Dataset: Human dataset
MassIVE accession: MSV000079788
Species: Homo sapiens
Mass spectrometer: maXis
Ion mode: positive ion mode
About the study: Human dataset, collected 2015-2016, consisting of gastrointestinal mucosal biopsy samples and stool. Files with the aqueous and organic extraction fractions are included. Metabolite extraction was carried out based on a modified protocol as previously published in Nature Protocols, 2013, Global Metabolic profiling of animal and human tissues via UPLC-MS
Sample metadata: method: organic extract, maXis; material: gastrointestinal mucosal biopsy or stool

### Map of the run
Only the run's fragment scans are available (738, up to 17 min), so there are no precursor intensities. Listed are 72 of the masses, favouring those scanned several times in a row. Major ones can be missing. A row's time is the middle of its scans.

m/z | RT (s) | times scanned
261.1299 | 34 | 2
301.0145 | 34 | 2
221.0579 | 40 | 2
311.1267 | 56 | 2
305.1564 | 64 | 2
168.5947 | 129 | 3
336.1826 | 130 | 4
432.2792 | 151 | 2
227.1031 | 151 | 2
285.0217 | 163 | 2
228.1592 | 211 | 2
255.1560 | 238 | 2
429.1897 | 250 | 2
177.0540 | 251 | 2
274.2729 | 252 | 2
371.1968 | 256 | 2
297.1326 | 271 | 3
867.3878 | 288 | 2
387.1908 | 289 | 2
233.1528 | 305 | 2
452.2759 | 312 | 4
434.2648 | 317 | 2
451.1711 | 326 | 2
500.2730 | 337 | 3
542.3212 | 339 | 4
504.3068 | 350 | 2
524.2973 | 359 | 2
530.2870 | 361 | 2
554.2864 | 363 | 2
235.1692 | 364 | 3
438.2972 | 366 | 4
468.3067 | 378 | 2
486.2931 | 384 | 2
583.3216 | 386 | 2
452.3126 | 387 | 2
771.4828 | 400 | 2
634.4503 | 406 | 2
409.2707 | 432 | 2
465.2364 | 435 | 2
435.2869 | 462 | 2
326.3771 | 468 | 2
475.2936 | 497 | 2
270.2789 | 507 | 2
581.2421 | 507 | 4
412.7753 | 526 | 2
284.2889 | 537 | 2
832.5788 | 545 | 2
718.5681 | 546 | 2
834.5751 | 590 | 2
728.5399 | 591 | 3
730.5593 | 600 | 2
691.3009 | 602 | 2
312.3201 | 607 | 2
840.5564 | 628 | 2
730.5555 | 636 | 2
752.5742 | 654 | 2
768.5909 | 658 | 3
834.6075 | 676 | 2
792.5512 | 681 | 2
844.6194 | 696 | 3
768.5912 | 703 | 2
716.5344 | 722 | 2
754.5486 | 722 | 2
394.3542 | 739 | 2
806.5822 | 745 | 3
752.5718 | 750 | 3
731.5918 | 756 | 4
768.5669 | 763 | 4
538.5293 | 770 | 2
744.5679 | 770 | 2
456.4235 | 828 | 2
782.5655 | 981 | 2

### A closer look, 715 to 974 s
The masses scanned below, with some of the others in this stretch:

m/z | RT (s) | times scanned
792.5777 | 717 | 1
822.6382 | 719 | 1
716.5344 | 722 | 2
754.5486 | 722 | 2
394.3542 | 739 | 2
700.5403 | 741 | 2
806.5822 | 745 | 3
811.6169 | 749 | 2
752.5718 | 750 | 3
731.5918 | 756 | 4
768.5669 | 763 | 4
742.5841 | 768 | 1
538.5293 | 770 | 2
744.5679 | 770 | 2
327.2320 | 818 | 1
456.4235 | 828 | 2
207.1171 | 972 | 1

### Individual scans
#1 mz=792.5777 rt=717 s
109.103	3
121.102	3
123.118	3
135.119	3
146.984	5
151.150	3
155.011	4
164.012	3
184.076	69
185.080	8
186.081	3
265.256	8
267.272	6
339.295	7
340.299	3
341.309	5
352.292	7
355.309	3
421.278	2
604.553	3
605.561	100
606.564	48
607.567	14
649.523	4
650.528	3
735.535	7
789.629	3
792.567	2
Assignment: Probably PC 34:1;O2, C42H82NO10P, as [M+H]+. This scan alone may not settle the call.
Peak formulas, by exact mass: m/z 792.567 C42H83NO10P+ precursor; m/z 605.561 C36H78O4P+; m/z 146.984 C4H4O4P+

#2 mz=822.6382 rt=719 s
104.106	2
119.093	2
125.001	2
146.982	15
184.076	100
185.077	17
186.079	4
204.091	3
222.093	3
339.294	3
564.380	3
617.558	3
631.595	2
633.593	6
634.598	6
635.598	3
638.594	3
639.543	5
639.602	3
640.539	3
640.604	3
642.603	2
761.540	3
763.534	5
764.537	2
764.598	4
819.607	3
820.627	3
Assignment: Tentatively the lipid PC O-40:5 (C48H88NO7P, [M+H]+). This scan alone may not settle the call.
Peak formulas, by exact mass: m/z 146.982 C4H4O4P+

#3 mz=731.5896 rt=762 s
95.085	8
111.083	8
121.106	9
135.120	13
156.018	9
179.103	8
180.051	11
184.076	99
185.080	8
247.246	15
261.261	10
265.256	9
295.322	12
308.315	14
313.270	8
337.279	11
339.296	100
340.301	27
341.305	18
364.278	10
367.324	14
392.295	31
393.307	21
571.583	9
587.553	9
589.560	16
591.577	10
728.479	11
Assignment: Fragments with one fitting formula: 95.085 C7H11+.

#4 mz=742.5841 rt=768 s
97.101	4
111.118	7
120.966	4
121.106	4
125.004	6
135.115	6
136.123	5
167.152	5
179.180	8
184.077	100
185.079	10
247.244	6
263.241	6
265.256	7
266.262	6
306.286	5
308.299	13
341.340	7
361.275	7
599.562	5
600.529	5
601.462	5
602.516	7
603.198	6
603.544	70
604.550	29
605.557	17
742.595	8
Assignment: Likely formula C41H77N2O6P ([M+NH4]+, ion C41H81N3O6P+).
Peak formulas, by exact mass: m/z 601.462 C34H66O6P+; m/z 341.340 C22H45O2+; m/z 135.115 C10H15+; m/z 97.101 C7H13+

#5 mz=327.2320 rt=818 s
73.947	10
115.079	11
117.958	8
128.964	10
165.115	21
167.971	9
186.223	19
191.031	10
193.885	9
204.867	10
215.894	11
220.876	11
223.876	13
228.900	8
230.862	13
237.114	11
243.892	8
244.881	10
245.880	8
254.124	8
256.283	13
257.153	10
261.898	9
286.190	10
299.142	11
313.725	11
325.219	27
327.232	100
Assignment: Ion formula probably C22H31O2+. This scan alone may not settle the call.

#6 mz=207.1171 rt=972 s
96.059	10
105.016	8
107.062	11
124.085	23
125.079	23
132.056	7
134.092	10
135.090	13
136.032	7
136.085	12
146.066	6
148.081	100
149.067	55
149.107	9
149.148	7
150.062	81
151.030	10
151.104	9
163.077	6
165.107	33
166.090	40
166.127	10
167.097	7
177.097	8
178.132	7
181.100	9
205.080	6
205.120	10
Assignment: Neutral losses: C2H2O to 165.107.

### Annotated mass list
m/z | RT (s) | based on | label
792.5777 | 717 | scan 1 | likely PC 34:1;O2, C42H82NO10P [M+H]+
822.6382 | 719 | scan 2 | tentatively PC O-40:5, C48H88NO7P [M+H]+
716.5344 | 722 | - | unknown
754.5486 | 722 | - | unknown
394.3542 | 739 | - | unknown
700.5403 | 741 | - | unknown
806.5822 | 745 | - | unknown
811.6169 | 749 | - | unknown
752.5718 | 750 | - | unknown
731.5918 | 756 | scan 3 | unknown
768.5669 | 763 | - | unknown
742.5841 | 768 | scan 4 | probably C41H77N2O6P [M+NH4]+
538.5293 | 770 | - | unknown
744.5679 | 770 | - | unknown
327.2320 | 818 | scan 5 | tentatively C22H31O2+
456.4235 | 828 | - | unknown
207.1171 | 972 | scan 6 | unknown